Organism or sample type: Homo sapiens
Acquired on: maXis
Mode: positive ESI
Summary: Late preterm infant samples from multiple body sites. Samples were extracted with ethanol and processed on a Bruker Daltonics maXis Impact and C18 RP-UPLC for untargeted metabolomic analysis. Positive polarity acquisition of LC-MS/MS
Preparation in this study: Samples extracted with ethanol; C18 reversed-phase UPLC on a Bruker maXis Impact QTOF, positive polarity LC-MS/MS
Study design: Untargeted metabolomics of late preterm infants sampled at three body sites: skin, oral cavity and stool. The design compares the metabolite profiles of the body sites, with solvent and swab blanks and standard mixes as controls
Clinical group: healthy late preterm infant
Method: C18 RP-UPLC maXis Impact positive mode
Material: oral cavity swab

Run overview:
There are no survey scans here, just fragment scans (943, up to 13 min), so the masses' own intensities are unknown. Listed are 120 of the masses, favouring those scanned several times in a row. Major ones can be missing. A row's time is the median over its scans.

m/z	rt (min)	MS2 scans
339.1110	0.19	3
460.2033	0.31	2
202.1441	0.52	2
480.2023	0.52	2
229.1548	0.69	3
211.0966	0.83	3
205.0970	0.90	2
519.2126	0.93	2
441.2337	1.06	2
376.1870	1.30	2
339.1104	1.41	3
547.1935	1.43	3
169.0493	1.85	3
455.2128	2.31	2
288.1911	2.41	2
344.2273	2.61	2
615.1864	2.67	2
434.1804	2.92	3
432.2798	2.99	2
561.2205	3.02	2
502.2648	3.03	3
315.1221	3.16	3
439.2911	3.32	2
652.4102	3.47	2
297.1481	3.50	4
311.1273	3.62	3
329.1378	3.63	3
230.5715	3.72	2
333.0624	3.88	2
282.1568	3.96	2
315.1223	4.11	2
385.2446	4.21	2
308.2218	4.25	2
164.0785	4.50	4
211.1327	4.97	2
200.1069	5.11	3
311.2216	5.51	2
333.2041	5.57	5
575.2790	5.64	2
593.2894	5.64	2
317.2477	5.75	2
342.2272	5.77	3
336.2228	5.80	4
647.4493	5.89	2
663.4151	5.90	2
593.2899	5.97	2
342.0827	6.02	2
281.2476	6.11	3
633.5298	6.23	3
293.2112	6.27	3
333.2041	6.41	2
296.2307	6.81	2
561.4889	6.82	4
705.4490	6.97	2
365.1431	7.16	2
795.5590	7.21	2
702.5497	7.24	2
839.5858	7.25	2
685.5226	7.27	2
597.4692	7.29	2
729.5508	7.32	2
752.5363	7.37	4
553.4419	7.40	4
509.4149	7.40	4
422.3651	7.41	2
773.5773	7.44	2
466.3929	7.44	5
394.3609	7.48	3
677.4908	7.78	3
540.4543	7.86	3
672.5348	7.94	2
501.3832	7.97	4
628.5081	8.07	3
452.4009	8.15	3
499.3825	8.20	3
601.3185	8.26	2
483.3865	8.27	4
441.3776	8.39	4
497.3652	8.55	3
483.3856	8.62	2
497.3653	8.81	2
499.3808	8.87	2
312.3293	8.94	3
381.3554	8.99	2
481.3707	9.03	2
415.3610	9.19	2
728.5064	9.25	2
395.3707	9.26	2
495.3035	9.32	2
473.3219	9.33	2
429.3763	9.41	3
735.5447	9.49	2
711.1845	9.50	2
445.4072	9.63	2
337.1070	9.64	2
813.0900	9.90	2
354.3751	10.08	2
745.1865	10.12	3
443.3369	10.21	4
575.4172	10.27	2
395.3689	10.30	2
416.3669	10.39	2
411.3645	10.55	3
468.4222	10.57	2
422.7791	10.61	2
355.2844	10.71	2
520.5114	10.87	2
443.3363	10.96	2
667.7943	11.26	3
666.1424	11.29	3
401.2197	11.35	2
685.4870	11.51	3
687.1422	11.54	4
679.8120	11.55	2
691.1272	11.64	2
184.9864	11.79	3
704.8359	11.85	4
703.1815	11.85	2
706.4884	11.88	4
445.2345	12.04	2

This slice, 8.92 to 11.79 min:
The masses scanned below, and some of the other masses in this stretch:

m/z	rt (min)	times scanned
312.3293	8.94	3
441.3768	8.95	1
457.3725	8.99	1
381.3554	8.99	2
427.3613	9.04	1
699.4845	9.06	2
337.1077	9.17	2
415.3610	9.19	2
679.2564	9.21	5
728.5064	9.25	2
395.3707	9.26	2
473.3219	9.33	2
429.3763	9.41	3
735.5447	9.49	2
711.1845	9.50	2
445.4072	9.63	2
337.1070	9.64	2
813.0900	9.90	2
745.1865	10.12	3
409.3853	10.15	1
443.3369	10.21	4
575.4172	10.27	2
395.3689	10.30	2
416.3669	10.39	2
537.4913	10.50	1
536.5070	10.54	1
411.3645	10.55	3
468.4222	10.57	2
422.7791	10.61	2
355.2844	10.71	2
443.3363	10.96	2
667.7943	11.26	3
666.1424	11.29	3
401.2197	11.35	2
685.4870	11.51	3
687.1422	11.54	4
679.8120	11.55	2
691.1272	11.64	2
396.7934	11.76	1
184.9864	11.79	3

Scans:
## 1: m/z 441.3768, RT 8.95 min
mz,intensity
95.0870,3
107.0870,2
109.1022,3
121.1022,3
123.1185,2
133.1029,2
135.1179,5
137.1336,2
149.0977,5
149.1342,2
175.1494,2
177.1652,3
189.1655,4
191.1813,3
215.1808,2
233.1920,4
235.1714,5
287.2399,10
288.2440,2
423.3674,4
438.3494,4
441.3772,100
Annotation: Best ion formula, uncertain: C30H49O2+. This scan alone may not settle the call. Confidence 0.75.
Fragment ions: 95.0870 C7H11+ | 107.0870 C8H11+ | 109.1022 C8H13+ | 121.1022 C9H13+ | 123.1185 C9H15+ | 133.1029 C10H13+ | 135.1179 C10H15+ | 137.1336 C10H17+ | 149.0977 C10H13O+ | 149.1342 C11H17+ | 175.1494 C13H19+ | 177.1652 C13H21+ | 189.1655 C14H21+ | 191.1813 C14H23+ | 215.1808 C16H23+ | 233.1920 C16H25O+ | 235.1714 C15H23O2+ | 287.2399 C20H31O+ | 441.3772 C30H49O2+ (precursor)
Candidates for C30H48O2 [M+H]+, with the chance of each: 11-oxo-alpha-amyrin, CC1CCC2(C)CCC3(C)C(=CC(=O)C4C5(C)CCC(O)C(C)(C)C5CCC43C)C2C1C: 12% | something else: 88%

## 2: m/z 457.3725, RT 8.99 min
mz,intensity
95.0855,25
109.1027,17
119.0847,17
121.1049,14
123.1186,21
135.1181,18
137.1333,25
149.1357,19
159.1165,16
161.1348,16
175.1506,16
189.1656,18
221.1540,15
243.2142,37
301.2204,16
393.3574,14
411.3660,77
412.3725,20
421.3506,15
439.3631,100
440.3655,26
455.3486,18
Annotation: Best ion formula, uncertain: C30H49O3+. This scan alone may not settle the call. Confidence 0.76.
Fragment ions: 95.0855 C7H11+ | 109.1027 C8H13+ | 119.0847 C9H11+ | 123.1186 C9H15+ | 135.1181 C10H15+ | 137.1333 C10H17+ | 159.1165 C12H15+ | 189.1656 C14H21+ | 221.1540 C14H21O2+ | 411.3660 C29H47O+ (loss of CH2O2) | 421.3506 C30H45O+ (loss of 2 H2O)

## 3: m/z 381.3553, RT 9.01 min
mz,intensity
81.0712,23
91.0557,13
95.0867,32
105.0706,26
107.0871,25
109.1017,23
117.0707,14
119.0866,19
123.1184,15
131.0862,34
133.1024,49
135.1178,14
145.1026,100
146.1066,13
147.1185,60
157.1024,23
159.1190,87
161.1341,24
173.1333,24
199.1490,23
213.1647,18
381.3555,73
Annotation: Likely formula C28H48O2 ([M+H-2H2O]+, ion C28H45+). Confidence 0.72.
Fragment ions: 81.0712 C6H9+ | 91.0557 C7H7+ | 95.0867 C7H11+ | 105.0706 C8H9+ | 107.0871 C8H11+ | 109.1017 C8H13+ | 117.0707 C9H9+ | 119.0866 C9H11+ | 123.1184 C9H15+ | 131.0862 C10H11+ | 133.1024 C10H13+ | 135.1178 C10H15+ | 145.1026 C11H13+ | 147.1185 C11H15+ | 157.1024 C12H13+ | 161.1341 C12H17+ | 173.1333 C13H17+ | 199.1490 C15H19+ | 213.1647 C16H21+ | 381.3555 C28H45+ (precursor)

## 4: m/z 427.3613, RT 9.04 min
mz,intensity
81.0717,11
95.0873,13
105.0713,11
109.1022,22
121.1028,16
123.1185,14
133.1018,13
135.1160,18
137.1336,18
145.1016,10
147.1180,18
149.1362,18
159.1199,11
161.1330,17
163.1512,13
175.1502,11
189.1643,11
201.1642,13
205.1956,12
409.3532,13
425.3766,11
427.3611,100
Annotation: Likely formula C29H46O2 ([M+H]+, ion C29H47O2+). This scan alone may not settle the call. Confidence 0.75.
Fragment ions: 81.0717 C6H9+ | 95.0873 C7H11+ | 105.0713 C8H9+ | 109.1022 C8H13+ | 121.1028 C9H13+ | 123.1185 C9H15+ | 133.1018 C10H13+ | 135.1160 C10H15+ | 137.1336 C10H17+ | 145.1016 C11H13+ | 147.1180 C11H15+ | 161.1330 C12H17+ | 189.1643 C14H21+ | 201.1642 C15H21+ | 205.1956 C15H25+ | 427.3611 C29H47O2+ (precursor)

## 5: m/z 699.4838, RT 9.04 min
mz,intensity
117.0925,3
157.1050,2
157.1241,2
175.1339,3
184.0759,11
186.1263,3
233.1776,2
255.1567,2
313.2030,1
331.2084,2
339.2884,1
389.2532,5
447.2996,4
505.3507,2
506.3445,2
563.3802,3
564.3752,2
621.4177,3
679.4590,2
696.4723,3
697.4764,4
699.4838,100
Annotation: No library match. No formula scored well. Low-mass fragments fit 157.1241 C9H17O2+, 117.0925 C6H13O2+.

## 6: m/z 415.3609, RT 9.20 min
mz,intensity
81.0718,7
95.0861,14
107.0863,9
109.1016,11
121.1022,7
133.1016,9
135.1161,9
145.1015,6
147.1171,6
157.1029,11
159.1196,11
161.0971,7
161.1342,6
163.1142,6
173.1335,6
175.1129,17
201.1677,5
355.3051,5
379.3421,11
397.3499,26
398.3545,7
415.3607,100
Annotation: Likely formula C28H46O2 ([M+H]+, ion C28H47O2+). Confidence 0.79. Class: Steroids and steroid derivatives.
Fragment ions: 95.0861 C7H11+ | 107.0863 C8H11+ | 109.1016 C8H13+ | 121.1022 C9H13+ | 133.1016 C10H13+ | 135.1161 C10H15+ | 145.1015 C11H13+ | 147.1171 C11H15+ | 157.1029 C12H13+ | 161.0971 C11H13O+ | 161.1342 C12H17+ | 173.1335 C13H17+ | 175.1129 C12H15O+ | 397.3499 C28H45O+ (loss of H2O) | 415.3607 C28H47O2+ (precursor)
Candidates for C28H46O2 [M+H]+, with the chance of each: 7-Ketocampesterol, CC(C)C(C)CCC(C)C1CCC2C3C(=O)C=C4CC(O)CCC4(C)C3CCC12C: 12% | CC(C)C(C)CCC(C)C1CCC2C3C(C=O)=C4CC(O)CCC4(C)C3CCC12C: 10% | 5a-Campestan-3,6-dion, CC(C)C(C)CCC(C)C1CCC2C3CC(=O)C4CC(=O)CCC4(C)C3CCC12C: 4% | CCC(CCCC1CCC2C3C(=O)C=C4CC(O)CCC4(C)C3CCC12C)C(C)C: 4% | CC(CCCC(C)(C)C)C1CCC2C3C(=O)C=C4CC(O)CCC4(C)C3CCC12C: 3% | something else: 67%

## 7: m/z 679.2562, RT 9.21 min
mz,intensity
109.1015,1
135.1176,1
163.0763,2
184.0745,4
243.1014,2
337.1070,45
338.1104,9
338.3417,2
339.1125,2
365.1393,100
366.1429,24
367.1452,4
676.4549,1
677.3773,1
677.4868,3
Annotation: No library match. Tentative formulas, best first: C31H44NaO15+ 0.13.

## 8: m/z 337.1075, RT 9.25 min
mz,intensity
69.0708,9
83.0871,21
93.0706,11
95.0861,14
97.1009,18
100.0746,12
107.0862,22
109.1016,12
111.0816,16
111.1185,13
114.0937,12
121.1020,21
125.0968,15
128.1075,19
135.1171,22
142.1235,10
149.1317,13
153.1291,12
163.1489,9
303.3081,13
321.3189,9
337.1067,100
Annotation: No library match. Tentative formulas, best first: C12H21N2O7S+ 0.10. Low-mass fragments fit 163.1489 C12H19+, 153.1291 C10H17O+, 121.1020 C9H13+, 111.1185 C8H15+, 109.1016 C8H13+, 107.0862 C8H11+, 97.1009 C7H13+, 95.0861 C7H11+, 93.0706 C7H9+, 83.0871 C6H11+, 69.0708 C5H9+.

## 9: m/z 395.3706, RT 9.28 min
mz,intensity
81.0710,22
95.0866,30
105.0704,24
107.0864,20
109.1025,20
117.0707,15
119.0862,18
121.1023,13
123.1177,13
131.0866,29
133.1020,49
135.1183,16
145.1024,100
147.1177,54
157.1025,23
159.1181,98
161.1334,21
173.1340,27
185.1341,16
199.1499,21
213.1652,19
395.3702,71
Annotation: Best ion formula, uncertain: C29H47+. Confidence 0.88. Class: Steroids and steroid derivatives.
Fragment ions: 81.0710 C6H9+ | 95.0866 C7H11+ | 105.0704 C8H9+ | 107.0864 C8H11+ | 109.1025 C8H13+ | 117.0707 C9H9+ | 119.0862 C9H11+ | 121.1023 C9H13+ | 123.1177 C9H15+ | 131.0866 C10H11+ | 133.1020 C10H13+ | 135.1183 C10H15+ | 145.1024 C11H13+ | 147.1177 C11H15+ | 157.1025 C12H13+ | 159.1181 C12H15+ | 161.1334 C12H17+ | 173.1340 C13H17+ | 185.1341 C14H17+ | 199.1499 C15H19+ | 213.1652 C16H21+ | 395.3702 C29H47+ (precursor)
Candidates, with the chance of each: Ikshusterol, CCC(CCC(C)C1CCC2C3C(O)C=C4CC(O)CCC4(C)C3CCC12C)C(C)C as [M+H-2H2O]+: 19% | Stigmast-4-ene-3,6-diol, CCC(CCC(C)C1CCC2C3CC(O)C4=CC(O)CCC4(C)C3CCC12C)C(C)C as [M+H-2H2O]+: 4% | CCC(CCC(C)C1CCC2C3C=CC4=CC=CCC4(C)C3CCC12C)C(C)C as [M+H]+: 4% | something else: 73%

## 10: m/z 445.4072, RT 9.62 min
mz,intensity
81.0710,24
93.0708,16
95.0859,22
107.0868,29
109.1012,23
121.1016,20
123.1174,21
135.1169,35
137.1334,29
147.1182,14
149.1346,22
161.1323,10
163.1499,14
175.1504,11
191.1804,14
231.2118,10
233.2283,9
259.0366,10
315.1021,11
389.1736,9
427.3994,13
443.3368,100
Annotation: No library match. No formula scored well. Mass differences fit H2O to 427.3994. Low-mass fragments fit 163.1499 C12H19+, 137.1334 C10H17+, 123.1174 C9H15+, 121.1016 C9H13+, 107.0868 C8H11+, 95.0859 C7H11+, 93.0708 C7H9+, 81.0710 C6H9+.

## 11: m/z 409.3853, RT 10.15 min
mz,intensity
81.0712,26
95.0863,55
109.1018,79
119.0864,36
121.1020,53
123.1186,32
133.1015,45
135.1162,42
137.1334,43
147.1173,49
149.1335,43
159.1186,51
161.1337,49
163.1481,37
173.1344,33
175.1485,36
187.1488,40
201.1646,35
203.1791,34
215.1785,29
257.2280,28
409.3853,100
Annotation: Best ion formula, uncertain: C30H49+. This scan alone may not settle the call. Confidence 0.79.
Fragment ions: 81.0712 C6H9+ | 95.0863 C7H11+ | 109.1018 C8H13+ | 119.0864 C9H11+ | 121.1020 C9H13+ | 123.1186 C9H15+ | 133.1015 C10H13+ | 135.1162 C10H15+ | 137.1334 C10H17+ | 147.1173 C11H15+ | 149.1335 C11H17+ | 159.1186 C12H15+ | 161.1337 C12H17+ | 163.1481 C12H19+ | 173.1344 C13H17+ | 175.1485 C13H19+ | 187.1488 C14H19+ | 201.1646 C15H21+ | 203.1791 C15H23+ | 215.1785 C16H23+ | 257.2280 C19H29+ | 409.3853 C30H49+ (precursor)

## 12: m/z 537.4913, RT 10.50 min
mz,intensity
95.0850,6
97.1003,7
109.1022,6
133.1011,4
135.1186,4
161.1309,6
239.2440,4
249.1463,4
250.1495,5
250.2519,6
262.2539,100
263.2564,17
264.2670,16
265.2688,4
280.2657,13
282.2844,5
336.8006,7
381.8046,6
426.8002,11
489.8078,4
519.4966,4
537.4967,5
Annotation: Best ion formula, uncertain: C34H65O4+. This ion alone may not settle the call. Much of the strong signal is not assigned to this ion.

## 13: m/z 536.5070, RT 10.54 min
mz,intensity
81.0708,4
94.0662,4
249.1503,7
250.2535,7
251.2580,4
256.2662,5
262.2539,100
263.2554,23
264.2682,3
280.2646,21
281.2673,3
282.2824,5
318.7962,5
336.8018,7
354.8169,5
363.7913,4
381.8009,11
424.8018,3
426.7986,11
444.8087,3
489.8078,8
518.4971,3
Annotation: Likely formula C34H65NO3 ([M+H]+, ion C34H66NO3+). Confidence 0.85.
Fragment ions: 250.2535 C17H32N+ | 256.2662 C16H34NO+ | 262.2539 C18H32N+ | 280.2646 C18H34NO+ | 282.2824 C18H36NO+

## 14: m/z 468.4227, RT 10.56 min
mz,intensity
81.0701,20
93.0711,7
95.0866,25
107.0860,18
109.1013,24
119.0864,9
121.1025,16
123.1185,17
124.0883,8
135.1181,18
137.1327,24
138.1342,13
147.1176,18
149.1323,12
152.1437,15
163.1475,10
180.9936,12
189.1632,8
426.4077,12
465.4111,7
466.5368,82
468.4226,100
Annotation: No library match. No formula scored well. Low-mass fragments fit 147.1176 C11H15+, 135.1181 C10H15+, 123.1185 C9H15+, 121.1025 C9H13+, 107.0860 C8H11+, 95.0866 C7H11+, 93.0711 C7H9+.

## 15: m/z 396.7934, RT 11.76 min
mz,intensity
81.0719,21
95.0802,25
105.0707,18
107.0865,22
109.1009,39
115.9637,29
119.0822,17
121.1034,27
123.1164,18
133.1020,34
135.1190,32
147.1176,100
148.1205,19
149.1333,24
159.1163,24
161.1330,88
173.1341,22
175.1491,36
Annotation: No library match. No formula scored well. Low-mass fragments fit 161.1330 C12H17+, 149.1333 C11H17+, 147.1176 C11H15+, 107.0865 C8H11+.

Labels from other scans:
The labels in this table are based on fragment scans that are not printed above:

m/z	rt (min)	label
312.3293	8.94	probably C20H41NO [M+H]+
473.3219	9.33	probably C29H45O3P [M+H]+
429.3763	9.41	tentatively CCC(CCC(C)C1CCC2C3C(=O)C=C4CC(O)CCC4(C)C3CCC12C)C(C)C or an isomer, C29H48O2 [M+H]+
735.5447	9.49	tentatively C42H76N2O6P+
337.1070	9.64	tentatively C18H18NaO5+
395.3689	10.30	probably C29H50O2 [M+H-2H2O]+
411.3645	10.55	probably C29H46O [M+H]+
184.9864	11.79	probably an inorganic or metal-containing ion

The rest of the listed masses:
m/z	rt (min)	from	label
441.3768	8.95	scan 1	tentatively C30H49O2+
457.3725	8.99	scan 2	tentatively C30H49O3+
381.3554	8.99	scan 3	probably C28H48O2 [M+H-2H2O]+
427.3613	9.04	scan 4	probably C29H46O2 [M+H]+
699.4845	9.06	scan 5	unlabelled
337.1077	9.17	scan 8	unlabelled
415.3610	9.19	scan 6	probably C28H46O2 [M+H]+
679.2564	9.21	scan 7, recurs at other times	unlabelled (perhaps background, or a peak's tail)
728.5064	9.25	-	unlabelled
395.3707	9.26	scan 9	tentatively C29H47+
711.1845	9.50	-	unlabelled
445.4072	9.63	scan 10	unlabelled
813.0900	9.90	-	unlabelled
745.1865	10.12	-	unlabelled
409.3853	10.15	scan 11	tentatively C30H49+
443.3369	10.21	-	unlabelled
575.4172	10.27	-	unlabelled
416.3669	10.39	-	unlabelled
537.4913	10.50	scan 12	tentatively C34H65O4+ (the spectrum may be mixed)
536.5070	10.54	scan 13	probably C34H65NO3 [M+H]+
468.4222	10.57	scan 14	unlabelled
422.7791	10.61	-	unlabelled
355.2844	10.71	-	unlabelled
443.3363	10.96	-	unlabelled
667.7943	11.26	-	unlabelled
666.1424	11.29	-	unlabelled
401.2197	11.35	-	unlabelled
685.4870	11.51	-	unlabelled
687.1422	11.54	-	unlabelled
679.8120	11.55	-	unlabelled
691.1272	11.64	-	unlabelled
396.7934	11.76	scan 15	unlabelled